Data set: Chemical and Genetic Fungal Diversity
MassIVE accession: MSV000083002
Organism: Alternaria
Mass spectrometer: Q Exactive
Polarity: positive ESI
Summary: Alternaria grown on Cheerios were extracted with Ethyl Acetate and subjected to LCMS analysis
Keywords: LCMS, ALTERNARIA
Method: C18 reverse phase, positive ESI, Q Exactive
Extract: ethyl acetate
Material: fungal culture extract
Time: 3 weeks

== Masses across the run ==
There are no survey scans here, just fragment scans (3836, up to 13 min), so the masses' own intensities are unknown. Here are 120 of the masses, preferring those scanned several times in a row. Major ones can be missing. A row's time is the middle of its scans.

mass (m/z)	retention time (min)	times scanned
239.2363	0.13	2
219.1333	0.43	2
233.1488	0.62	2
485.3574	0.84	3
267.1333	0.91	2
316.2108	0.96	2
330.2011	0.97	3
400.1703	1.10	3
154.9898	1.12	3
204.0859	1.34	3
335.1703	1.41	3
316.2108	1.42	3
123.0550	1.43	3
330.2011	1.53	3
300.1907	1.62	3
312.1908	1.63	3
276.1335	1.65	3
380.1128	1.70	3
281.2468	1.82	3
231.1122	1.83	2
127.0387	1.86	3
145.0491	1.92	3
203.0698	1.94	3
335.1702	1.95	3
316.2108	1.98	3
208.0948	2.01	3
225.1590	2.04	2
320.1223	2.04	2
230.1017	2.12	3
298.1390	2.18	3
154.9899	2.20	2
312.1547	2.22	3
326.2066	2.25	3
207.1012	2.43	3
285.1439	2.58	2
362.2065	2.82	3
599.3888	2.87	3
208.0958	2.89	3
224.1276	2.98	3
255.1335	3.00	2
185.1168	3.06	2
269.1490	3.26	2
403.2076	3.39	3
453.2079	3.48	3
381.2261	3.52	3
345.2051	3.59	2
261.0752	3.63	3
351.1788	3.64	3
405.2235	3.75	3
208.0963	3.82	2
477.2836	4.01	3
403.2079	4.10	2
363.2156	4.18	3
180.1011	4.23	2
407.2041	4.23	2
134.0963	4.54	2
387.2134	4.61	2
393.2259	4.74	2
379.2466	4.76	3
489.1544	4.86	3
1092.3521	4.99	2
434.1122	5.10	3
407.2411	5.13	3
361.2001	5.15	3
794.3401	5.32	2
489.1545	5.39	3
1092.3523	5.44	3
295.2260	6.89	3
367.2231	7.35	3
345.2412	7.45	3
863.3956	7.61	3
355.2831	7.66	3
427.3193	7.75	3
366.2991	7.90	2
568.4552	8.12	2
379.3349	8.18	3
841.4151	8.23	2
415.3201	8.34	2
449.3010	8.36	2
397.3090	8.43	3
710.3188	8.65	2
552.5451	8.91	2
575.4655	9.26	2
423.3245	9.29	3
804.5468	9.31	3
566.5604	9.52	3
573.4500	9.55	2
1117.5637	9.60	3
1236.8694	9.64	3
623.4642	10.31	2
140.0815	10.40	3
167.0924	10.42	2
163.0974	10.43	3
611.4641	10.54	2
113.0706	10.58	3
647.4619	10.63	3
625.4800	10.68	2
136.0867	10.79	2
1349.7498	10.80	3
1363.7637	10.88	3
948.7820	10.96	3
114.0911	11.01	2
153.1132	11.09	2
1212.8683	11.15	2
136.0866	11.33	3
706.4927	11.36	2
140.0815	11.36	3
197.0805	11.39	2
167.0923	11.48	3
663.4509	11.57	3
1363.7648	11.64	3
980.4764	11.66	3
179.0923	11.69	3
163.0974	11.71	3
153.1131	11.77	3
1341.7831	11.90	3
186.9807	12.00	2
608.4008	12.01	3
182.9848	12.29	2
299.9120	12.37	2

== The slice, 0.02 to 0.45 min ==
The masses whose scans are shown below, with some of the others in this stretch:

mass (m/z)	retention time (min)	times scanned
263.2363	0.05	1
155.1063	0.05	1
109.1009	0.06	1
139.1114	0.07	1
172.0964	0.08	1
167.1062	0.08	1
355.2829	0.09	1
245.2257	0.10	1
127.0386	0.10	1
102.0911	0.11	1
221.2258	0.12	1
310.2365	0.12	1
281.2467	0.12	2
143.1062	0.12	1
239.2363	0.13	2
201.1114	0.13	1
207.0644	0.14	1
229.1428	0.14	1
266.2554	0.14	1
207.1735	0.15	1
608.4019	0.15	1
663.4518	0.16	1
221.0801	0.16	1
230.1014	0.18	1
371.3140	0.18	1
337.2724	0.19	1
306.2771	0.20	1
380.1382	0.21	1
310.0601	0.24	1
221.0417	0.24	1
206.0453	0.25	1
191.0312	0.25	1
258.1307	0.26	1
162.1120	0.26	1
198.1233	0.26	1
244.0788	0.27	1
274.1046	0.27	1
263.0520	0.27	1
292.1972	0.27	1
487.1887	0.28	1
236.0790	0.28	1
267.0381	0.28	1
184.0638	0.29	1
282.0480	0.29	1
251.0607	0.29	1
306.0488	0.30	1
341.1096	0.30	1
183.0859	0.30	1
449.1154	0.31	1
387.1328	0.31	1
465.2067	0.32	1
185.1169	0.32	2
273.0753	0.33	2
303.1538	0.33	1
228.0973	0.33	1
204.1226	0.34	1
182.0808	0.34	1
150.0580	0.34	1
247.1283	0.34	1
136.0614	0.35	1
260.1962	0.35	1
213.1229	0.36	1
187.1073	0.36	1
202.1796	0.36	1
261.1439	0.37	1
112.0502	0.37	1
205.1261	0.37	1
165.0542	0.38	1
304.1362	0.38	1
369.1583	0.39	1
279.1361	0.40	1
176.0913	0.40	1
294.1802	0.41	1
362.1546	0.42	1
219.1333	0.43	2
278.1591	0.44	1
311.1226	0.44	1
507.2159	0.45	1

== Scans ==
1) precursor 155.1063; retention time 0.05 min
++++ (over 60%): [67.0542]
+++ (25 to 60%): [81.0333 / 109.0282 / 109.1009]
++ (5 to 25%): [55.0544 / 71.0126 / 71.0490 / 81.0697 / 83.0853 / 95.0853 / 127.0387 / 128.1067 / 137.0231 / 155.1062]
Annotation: Likely formula C9H14O2 ([M+H]+, ion C9H15O2+). Estimated probability 0.76.
Annotated peaks: 55.0544: C4H7+ (C5H8O2 lost); 67.0542: C5H7+ (C4H8O2 lost); 71.0126: C3H3O2+ (C6H12 lost); 71.0490: C4H7O+ (C5H8O lost); 81.0333: C5H5O+ (C4H10O lost); 81.0697: C6H9+ (C3H6O2 lost); 83.0853: C6H11+ (C3H4O2 lost); 95.0853: C7H11+ (C2H4O2 lost); 109.1009: C8H13+ (CH2O2 lost); 155.1062: C9H15O2+ (precursor)

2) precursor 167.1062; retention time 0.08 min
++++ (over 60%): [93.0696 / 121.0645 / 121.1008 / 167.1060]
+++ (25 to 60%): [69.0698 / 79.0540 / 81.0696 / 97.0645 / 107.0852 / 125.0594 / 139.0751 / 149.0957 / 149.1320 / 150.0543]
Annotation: Precursor loses C3H6 to 125.0594, CH2O2 to 121.1008, C2H6O to 121.0645, C2H4O2 to 107.0852. Fragments with one fitting formula: 149.0957 C10H13O+, 139.0751 C8H11O2+, 125.0594 C7H9O2+, 121.1008 C9H13+, 121.0645 C8H9O+, 107.0852 C8H11+, 97.0645 C6H9O+, 93.0696 C7H9+, 81.0696 C6H9+, 79.0540 C6H7+, 69.0698 C5H9+.

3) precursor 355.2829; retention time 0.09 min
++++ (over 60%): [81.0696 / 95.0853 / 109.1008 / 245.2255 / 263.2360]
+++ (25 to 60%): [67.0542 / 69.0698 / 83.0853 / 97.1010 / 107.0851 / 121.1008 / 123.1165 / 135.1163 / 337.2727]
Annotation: Likely formula C21H38O4 ([M+H]+, ion C21H39O4+). Estimated probability 0.97.
Annotated peaks: 67.0542: C5H7+; 69.0698: C5H9+; 81.0696: C6H9+; 83.0853: C6H11+; 95.0853: C7H11+; 97.1010: C7H13+; 107.0851: C8H11+; 109.1008: C8H13+; 121.1008: C9H13+; 123.1165: C9H15+; 135.1163: C10H15+; 245.2255: C18H29+; 263.2360: C18H31O+ (C3H8O3 lost); 337.2727: C21H37O3+ (H2O lost)

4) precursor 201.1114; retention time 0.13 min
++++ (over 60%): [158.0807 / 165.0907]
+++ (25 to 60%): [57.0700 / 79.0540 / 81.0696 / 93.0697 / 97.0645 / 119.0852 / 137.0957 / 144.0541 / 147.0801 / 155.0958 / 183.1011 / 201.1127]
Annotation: Precursor loses H2O to 183.1011, 2 H2O to 165.0907, 3 H2O to 147.0801, CH2O2 + H2O to 137.0957. Fragments with one fitting formula: 158.0807 C7H12NO3+, 137.0957 C9H13O+, 97.0645 C6H9O+, 93.0697 C7H9+, 81.0696 C6H9+, 79.0540 C6H7+, 57.0700 C4H9+.

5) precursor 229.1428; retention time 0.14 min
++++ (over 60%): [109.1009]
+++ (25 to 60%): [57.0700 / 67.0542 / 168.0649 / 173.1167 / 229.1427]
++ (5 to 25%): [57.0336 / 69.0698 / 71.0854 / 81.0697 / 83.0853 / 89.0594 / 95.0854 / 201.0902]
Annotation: Likely formula C12H20O4 ([M+H]+, ion C12H21O4+). Estimated probability 0.78.
Annotated peaks: 57.0336: C3H5O+ (C9H16O3 lost); 57.0700: C4H9+ (C8H12O4 lost); 67.0542: C5H7+ (C7H14O4 lost); 69.0698: C5H9+ (C7H12O4 lost); 71.0854: C5H11+ (C7H10O4 lost); 81.0697: C6H9+ (C6H12O4 lost); 83.0853: C6H11+ (C6H10O4 lost); 89.0594: C4H9O2+ (C8H12O2 lost); 95.0854: C7H11+ (C5H10O4 lost); 109.1009: C8H13+ (C4H8O4 lost); 173.1167: C9H17O3+ (C3H4O lost); 229.1427: C12H21O4+ (precursor)

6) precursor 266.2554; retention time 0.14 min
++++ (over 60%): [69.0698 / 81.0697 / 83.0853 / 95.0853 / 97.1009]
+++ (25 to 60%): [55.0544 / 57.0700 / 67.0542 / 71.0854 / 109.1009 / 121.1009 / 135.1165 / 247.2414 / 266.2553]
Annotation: Fragments with one fitting formula: 71.0854 C5H11+, 57.0700 C4H9+, 55.0544 C4H7+.

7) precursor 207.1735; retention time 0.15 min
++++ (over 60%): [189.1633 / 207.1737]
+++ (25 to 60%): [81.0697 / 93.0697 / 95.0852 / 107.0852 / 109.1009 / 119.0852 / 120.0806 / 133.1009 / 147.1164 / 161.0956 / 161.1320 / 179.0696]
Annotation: Candidate ion formulas, none certain: C14H23O+, score 0.91. Under C14H23O+: peaks explained: 189.1633 C14H21+, 161.1320 C12H17+, 147.1164 C11H15+, 133.1009 C10H13+, 119.0852 C9H11+, 109.1009 C8H13+, 107.0852 C8H11+, 95.0852 C7H11+, 93.0697 C7H9+, 81.0697 C6H9+. Precursor loses H2O to 189.1633, C2H6O to 161.1320.

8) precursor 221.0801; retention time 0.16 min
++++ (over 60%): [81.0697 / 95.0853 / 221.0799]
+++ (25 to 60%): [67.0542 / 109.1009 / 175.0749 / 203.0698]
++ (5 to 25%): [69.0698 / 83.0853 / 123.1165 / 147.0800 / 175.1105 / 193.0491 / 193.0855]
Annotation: Ion formula C12H13O4+; adduct and structure open. May be an in-source fragment. Estimated probability 0.99.
Annotated peaks: 67.0542: C5H7+ (C7H6O4 lost); 69.0698: C5H9+ (C7H4O4 lost); 81.0697: C6H9+ (C6H4O4 lost); 147.0800: C10H11O+ (C2H2O3 lost); 175.0749: C11H11O2+ (CH2O2 lost); 193.0491: C10H9O4+ (C2H4 lost); 193.0855: C11H13O3+ (CO lost); 203.0698: C12H11O3+ (H2O lost); 221.0799: C12H13O4+ (precursor)

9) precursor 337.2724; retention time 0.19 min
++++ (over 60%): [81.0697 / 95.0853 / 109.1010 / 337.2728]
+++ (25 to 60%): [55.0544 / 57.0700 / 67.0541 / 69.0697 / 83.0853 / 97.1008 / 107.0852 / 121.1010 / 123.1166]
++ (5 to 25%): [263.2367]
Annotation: Tentatively the lipid MG 18:2 (C21H38O4, [M+H-H2O]+). Estimated probability 0.70.
Annotated peaks: 55.0544: C4H7+; 57.0700: C4H9+; 67.0541: C5H7+; 69.0697: C5H9+; 81.0697: C6H9+; 83.0853: C6H11+; 95.0853: C7H11+; 97.1008: C7H13+; 107.0852: C8H11+; 109.1010: C8H13+; 121.1010: C9H13+; 123.1166: C9H15+; 263.2367: C18H31O+ (C3H6O2 lost); 337.2728: C21H37O3+ (precursor)

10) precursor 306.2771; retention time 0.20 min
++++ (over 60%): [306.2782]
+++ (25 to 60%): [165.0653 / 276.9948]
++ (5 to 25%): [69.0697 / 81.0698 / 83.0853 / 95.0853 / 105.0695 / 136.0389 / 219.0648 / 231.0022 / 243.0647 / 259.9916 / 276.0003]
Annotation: Ion formula probably C20H36NO+.

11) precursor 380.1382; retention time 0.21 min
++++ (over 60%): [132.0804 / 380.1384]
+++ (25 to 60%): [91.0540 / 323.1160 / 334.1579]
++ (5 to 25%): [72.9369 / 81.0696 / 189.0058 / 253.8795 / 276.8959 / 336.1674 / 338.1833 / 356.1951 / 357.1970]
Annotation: Likely Benzomalvin B, CN1C(=O)c2ccccc2-n2c(nc3ccccc3c2=O)C1=Cc1ccccc1 (C24H17N3O2, [M+H]+). Estimated probability 0.85. Class: Pyrimidodiazepines.
Annotated peaks: 81.0696: C6H9+; 91.0540: C7H7+ benzyl/tropylium; 132.0804: C9H10N+; 323.1160: C22H15N2O+ (C2H3NO lost); 380.1384: C24H18N3O2+ (precursor)
Possible structures for C24H17N3O2 [M+H]+ (probability): 0.85 Benzomalvin B, CN1C(=O)c2ccccc2-n2c(nc3ccccc3c2=O)C1=Cc1ccccc1; 0.15 other

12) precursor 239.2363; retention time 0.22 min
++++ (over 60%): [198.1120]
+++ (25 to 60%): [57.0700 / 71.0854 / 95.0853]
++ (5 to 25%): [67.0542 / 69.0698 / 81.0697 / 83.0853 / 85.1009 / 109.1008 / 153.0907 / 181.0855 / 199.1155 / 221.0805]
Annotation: Ion formula C16H31O+; adduct and structure open. Estimated probability 1.00.
Annotated peaks: 57.0700: C4H9+ (C12H22O lost); 67.0542: C5H7+ (C11H24O lost); 69.0698: C5H9+ (C11H22O lost); 71.0854: C5H11+ (C11H20O lost); 81.0697: C6H9+ (C10H22O lost); 83.0853: C6H11+ (C10H20O lost); 85.1009: C6H13+ (C10H18O lost); 95.0853: C7H11+ (C9H20O lost); 109.1008: C8H13+ (C8H18O lost)

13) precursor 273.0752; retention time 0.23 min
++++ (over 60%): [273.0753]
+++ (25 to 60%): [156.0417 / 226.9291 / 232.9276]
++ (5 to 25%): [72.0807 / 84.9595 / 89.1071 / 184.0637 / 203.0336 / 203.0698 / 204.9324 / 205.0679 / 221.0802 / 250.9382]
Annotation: Fragments with one fitting formula: 89.1071 C4H13N2+, 72.0807 C4H10N+.

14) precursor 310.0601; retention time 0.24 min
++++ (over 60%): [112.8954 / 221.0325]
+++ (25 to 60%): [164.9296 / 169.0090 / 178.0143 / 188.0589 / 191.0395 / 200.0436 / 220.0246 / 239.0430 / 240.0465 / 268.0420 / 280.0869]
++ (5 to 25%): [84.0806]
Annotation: Reads as inorganic or metal-containing ion. A better scan would help confirm this. Estimated probability 0.77.

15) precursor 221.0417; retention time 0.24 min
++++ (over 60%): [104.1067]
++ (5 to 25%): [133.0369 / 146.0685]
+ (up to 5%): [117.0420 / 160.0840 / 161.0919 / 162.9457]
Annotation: Ion formula C6H14KO6+; adduct and structure open. This ion alone may not settle the call. Some main peaks are unassigned, so the spectrum may be mixed.

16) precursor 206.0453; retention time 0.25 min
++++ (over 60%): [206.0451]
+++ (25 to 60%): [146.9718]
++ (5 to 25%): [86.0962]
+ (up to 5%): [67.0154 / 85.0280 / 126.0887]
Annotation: Likely choline sulfate, C[N+](C)(C)CCOS(=O)(=O)[O-] (C5H13NO4S, [M+Na]+). Estimated probability 0.80. Class: Organic sulfuric acids and derivatives.
Annotated peaks: 85.0280: C4H5O2+; 86.0962: C5H12N+ (HNaO4S lost); 126.0887: C5H13NNaO+ (*OCC[N+](C)(C)C); 146.9718: C2H4NaO4S+ (C3H9N lost); 206.0451: C5H13NNaO4S+ (precursor)
Possible structures for C5H13NO4S [M+Na]+ (probability): 0.80 choline sulfate, C[N+](C)(C)CCOS(=O)(=O)[O-]; 0.20 other

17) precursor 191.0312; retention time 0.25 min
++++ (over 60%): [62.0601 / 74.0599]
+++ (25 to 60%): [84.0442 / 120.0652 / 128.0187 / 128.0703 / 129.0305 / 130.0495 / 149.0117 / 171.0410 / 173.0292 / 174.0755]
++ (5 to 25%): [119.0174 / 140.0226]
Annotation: Fragments with one fitting formula: 84.0442 C4H6NO+, 74.0599 C3H8NO+, 62.0601 C2H8NO+.

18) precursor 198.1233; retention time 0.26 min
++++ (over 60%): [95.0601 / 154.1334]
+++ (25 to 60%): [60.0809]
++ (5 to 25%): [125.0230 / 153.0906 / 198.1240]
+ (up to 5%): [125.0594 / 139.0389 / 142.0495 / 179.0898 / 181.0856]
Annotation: Tentatively Hercynine, C[N+](C)(C)C(Cc1cnc[nH]1)C(=O)[O-] (C9H15N3O2, [M+H]+). Estimated probability 0.68. Class: Carboxylic acids and derivatives.
Annotated peaks: 60.0809: C3H10N+ (C6H6N2O2 lost); 95.0601: C5H7N2+ (C4H9NO2 lost); 154.1334: C8H16N3+ (CO2 lost); 198.1240: C9H16N3O2+ (precursor)
Possible structures for C9H15N3O2 [M+H]+ (probability): 0.68 Hercynine, C[N+](C)(C)C(Cc1cnc[nH]1)C(=O)[O-]; 0.32 other

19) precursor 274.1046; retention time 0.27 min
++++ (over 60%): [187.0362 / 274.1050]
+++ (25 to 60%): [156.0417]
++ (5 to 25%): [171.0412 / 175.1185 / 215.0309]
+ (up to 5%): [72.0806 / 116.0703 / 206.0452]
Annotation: Ion formula probably C13H17NNaO4+. Estimated probability 0.51.
Annotated peaks: 72.0806: C4H10N+; 156.0417: C8H7NNaO+ (C5H10O3 lost); 171.0412: C9H8NaO2+ (C4H9NO2 lost); 187.0362: C9H8NaO3+ (C4H9NO lost); 215.0309: C10H8NaO4+ (C3H9N lost); 274.1050: C13H17NNaO4+ (precursor)

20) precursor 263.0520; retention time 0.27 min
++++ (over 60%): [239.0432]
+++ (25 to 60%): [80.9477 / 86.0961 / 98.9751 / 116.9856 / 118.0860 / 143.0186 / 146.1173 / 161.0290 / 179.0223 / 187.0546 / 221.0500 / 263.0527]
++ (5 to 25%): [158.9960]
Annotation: Fragments with one fitting formula: 118.0860 C5H12NO2+, 86.0961 C5H12N+.

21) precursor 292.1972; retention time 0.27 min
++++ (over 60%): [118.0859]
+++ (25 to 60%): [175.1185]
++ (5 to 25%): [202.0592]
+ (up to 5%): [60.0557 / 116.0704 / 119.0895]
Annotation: Unknown.

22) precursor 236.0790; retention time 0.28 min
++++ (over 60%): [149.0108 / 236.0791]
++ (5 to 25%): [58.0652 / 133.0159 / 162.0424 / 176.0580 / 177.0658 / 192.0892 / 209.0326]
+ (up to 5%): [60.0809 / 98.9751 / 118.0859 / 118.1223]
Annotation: Appears at about the same time as scan 18, and the two masses fit one molecule, C9H15N3O2, as [M+H]+ there and [M+K]+ here. Tentatively Hercynine, C[N+](C)(C)C(Cc1cnc[nH]1)C(=O)[O-] (C9H15N3O2, [M+K]+). Estimated probability 0.62. Class: Carboxylic acids and derivatives. This ion alone may not settle the call.
Annotated peaks: 58.0652: C3H8N+ (C6H7KN2O2 lost); 118.0859: C5H12NO2+ (C4H3KN2 lost); 133.0159: C5H6KN2+ (C4H9NO2 lost); 149.0108: C5H6KN2O+ (C4H9NO lost); 162.0424: C6H9KN3+ (C3H6O2 lost); 176.0580: C7H11KN3+ (C2H4O2 lost); 192.0892: C8H15KN3+ (CO2 lost); 236.0791: C9H15KN3O2+ (precursor)

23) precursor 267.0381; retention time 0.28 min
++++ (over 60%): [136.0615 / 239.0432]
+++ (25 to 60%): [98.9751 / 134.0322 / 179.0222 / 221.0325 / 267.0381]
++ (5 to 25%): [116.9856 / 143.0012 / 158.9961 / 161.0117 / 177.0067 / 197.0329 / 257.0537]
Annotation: Reads as metal adduct ion. Estimated probability 0.69.

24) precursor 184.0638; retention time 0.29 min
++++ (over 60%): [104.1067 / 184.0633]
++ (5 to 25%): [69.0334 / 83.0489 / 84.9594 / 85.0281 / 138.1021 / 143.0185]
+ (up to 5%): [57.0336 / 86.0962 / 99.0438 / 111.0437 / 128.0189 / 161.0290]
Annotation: Elutes with scan 16, and together they fit one molecule, C5H13NO4S, as [M+Na]+ there and [M+H]+ here. Tentatively choline sulfate, C[N+](C)(C)CCOS(=O)(=O)[O-] (C5H13NO4S, [M+H]+). Estimated probability 0.66. Class: Organic sulfuric acids and derivatives. A better scan would help confirm this.
Annotated peaks: 69.0334: C4H5O+; 83.0489: C5H7O+; 85.0281: C4H5O2+; 86.0962: C5H12N+ (H2O4S lost); 99.0438: C5H7O2+; 104.1067: C5H14NO+ (SO3 lost); 184.0633: C5H14NO4S+ (precursor)
Possible structures for C5H13NO4S [M+H]+ (probability): 0.66 choline sulfate, C[N+](C)(C)CCOS(=O)(=O)[O-]; 0.34 other

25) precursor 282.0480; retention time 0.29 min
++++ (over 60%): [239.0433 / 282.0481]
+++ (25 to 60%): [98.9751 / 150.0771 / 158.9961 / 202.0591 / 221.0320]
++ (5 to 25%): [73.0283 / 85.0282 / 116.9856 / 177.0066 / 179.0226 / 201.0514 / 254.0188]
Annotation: Precursor loses HNCO to 239.0433. Fragments with one fitting formula: 150.0771 C6H8N5+, 85.0282 C4H5O2+, 73.0283 C3H5O2+.

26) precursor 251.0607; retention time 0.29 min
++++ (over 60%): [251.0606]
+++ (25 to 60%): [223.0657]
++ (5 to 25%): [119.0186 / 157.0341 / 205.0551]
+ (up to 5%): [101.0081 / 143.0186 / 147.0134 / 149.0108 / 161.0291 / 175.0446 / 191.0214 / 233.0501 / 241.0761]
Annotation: Precursor loses H2O to 233.0501, CO to 223.0657, CH2O2 to 205.0551, C5H8O4 to 119.0186.

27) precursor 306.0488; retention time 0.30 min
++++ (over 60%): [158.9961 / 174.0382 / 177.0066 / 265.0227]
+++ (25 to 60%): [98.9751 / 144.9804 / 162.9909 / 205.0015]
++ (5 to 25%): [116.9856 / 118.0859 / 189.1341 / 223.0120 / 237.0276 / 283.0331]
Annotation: Reads as metal adduct ion. Estimated probability 0.81.

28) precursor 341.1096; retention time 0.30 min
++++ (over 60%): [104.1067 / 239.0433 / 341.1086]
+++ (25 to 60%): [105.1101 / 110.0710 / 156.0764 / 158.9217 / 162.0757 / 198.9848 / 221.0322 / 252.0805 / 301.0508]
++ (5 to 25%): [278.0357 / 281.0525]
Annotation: Ion formula probably C13H22KN2O6+. This ion alone may not settle the call.

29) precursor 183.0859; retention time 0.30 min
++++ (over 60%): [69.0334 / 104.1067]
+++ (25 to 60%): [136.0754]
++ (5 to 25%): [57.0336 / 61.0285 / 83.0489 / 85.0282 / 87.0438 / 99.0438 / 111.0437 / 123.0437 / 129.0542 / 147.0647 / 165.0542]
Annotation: Likely formula C6H14O6 ([M+H]+, ion C6H15O6+). Estimated probability 0.97.
Annotated peaks: 57.0336: C3H5O+; 61.0285: C2H5O2+ (C4H10O4 lost); 69.0334: C4H5O+; 83.0489: C5H7O+; 85.0282: C4H5O2+; 87.0438: C4H7O2+; 99.0438: C5H7O2+; 111.0437: C6H7O2+; 129.0542: C6H9O3+ (3 H2O lost); 147.0647: C6H11O4+ (2 H2O lost)
Possible structures for C6H14O6 [M+H]+ (probability): 0.48 Mannitol, OCC(O)C(O)C(O)C(O)CO; 0.04 3-[(1S)-1,2-dihydroxyethoxy]butane-1,2,4-triol, OCC(O)OC(CO)C(O)CO; 0.04 hexane-1,1,2,4,5,6-hexol, OCC(O)C(O)CC(O)C(O)O; 0.44 other

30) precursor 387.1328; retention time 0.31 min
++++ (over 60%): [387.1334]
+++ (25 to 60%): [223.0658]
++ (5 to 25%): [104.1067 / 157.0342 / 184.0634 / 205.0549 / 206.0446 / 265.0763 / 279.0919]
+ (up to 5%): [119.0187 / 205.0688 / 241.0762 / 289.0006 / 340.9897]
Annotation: Precursor loses C6H10O4 to 241.0762. Fragments with one fitting formula: 104.1067 C5H14NO+.

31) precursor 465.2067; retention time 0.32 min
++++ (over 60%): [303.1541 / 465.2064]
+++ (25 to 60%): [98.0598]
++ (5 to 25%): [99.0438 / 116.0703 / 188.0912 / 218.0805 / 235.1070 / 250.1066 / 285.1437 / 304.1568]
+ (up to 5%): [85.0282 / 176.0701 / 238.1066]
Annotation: [M+H]+ of C19H32N2O11; a weak lead is COC1=C(NC(CCC(N)=O)COC2OC(CO)C(O)C(O)C2O)CC(O)(CO)CC1=O or something close to it. Estimated probability 0.52.
Annotated peaks: 85.0282: C4H5O2+; 98.0598: C5H8NO+; 99.0438: C5H7O2+; 116.0703: C5H10NO2+; 188.0912: C8H14NO4+; 218.0805: C12H12NO3+; 235.1070: C12H15N2O3+; 238.1066: C12H16NO4+; 250.1066: C13H16NO4+; 285.1437: C13H21N2O5+ (C6H12O6 lost); 303.1541: C13H23N2O6+ (C6H10O5 lost); 465.2064: C19H33N2O11+ (precursor)
Possible structures for C19H32N2O11 [M+H]+ (probability): 0.26 COC1=C(NC(CCC(N)=O)COC2OC(CO)C(O)C(O)C2O)CC(O)(CO)CC1=O; 0.13 COC1=C(NC(CCC(N)=O)COC2C(CO)OC(O)C(O)C2O)CC(O)(CO)CC1=O; 0.61 other

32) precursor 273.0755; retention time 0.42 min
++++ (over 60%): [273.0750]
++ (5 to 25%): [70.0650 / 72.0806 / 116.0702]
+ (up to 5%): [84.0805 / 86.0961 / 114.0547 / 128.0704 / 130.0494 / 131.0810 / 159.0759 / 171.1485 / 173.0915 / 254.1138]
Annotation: Candidate ion formulas, none certain: C8H13N6O3S+, score 0.23. Fragments with one fitting formula: 159.0759 C6H11N2O3+, 131.0810 C5H11N2O2+, 130.0494 C5H8NO3+, 128.0704 C6H10NO2+, 116.0702 C5H10NO2+, 114.0547 C5H8NO2+, 86.0961 C5H12N+, 84.0805 C5H10N+, 72.0806 C4H10N+, 70.0650 C4H8N+.

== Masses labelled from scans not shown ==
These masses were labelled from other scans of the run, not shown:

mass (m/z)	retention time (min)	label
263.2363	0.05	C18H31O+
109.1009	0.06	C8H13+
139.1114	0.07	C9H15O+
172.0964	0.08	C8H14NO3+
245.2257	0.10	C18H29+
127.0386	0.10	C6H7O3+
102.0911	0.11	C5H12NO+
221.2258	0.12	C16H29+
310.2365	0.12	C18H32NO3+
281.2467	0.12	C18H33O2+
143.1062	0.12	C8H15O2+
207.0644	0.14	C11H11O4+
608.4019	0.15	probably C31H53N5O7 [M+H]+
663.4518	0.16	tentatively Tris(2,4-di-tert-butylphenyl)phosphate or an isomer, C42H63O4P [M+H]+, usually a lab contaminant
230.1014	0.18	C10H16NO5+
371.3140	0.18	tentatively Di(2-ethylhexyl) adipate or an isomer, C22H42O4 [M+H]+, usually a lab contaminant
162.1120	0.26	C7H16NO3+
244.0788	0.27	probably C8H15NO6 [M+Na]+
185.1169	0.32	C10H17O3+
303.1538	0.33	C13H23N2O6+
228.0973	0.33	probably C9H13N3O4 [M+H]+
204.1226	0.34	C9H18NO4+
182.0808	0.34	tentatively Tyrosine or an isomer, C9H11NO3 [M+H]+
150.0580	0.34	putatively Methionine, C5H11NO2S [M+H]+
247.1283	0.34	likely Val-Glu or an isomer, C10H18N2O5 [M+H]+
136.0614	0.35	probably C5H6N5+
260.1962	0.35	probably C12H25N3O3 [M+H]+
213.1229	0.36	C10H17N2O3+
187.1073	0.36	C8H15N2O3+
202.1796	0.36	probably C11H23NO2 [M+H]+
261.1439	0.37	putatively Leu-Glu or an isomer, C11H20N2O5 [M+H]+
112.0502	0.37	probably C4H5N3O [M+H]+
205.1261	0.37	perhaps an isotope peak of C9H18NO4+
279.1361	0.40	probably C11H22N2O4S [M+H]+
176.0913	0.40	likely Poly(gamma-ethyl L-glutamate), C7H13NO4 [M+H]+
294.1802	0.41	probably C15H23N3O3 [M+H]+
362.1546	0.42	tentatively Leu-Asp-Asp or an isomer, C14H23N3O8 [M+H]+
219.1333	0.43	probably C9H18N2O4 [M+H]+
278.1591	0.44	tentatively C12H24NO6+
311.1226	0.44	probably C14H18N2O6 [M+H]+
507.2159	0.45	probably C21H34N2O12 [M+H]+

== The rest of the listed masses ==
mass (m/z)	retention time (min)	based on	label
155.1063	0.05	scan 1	probably C9H14O2 [M+H]+
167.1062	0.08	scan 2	unknown
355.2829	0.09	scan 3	probably C21H38O4 [M+H]+
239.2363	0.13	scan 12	C16H31O+
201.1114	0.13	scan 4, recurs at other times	unknown (perhaps background, or a peak's tail)
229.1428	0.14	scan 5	probably C12H20O4 [M+H]+
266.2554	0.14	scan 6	unknown
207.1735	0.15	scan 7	unknown
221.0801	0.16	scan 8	C12H13O4+
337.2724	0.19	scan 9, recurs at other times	tentatively MG 18:2, C21H38O4 [M+H-H2O]+ (perhaps background, or a peak's tail)
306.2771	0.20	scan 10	tentatively C20H36NO+
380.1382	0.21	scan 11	likely Benzomalvin B, C24H17N3O2 [M+H]+
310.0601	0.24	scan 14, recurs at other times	probably an inorganic or metal-containing ion (perhaps background, or a peak's tail)
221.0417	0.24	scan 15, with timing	probably [M+K]+ of the molecule that gives 183.0859 (C6H14O6)
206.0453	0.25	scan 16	likely choline sulfate, C5H13NO4S [M+Na]+
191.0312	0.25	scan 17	unknown
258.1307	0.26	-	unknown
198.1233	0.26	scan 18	tentatively Hercynine, C9H15N3O2 [M+H]+
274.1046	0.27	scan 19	tentatively C13H17NNaO4+
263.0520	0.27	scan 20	unknown
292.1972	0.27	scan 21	unknown
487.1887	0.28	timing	probably [M+Na]+ of the molecule that gives 465.2067 (C19H32N2O11)
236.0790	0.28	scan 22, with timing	probably [M+K]+ of the molecule that gives 198.1233 (tentatively Hercynine)
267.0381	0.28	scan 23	probably a metal adduct ion
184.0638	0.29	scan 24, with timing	probably [M+H]+ of the molecule that gives 206.0453 (likely choline sulfate)
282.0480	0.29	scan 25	unknown
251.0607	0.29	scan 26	unknown
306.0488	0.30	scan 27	probably a metal adduct ion
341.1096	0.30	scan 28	tentatively C13H22KN2O6+
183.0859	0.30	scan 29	probably C6H14O6 [M+H]+
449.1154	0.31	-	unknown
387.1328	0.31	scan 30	unknown
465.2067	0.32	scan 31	tentatively COC1=C(NC(CCC(N)=O)COC2OC(CO)C(O)C(O)C2O)CC(O)(CO)CC1=O or an isomer, C19H32N2O11 [M+H]+
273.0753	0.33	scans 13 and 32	unknown
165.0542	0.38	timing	probably [M+H-NH3]+ of the molecule that gives 182.0808 (tentatively Tyrosine or an isomer)
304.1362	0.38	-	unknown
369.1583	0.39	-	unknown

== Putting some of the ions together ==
- At 0.25 min, 2 masses probably come from one molecule, likely choline sulfate (C5H13NO4S): 206.0453 [M+Na]+ and 184.0638 [M+H]+.
- At 0.26 min, 2 masses probably come from one molecule, tentatively Hercynine (C9H15N3O2): 198.1233 [M+H]+ and 236.0790 [M+K]+.
- At 0.30 min, 2 masses probably come from one molecule, C6H14O6: 183.0859 [M+H]+ and 221.0417 [M+K]+.
- At 0.32 min, 2 masses probably come from one molecule, tentatively COC1=C(NC(CCC(N)=O)COC2OC(CO)C(O)C(O)C2O)CC(O)(CO)CC1=O or an isomer (C19H32N2O11): 465.2067 [M+H]+ and 487.1887 [M+Na]+.
- At 0.34 min, 2 masses probably come from one molecule, tentatively Tyrosine or an isomer (C9H11NO3): 182.0808 [M+H]+ and 165.0542 [M+H-NH3]+.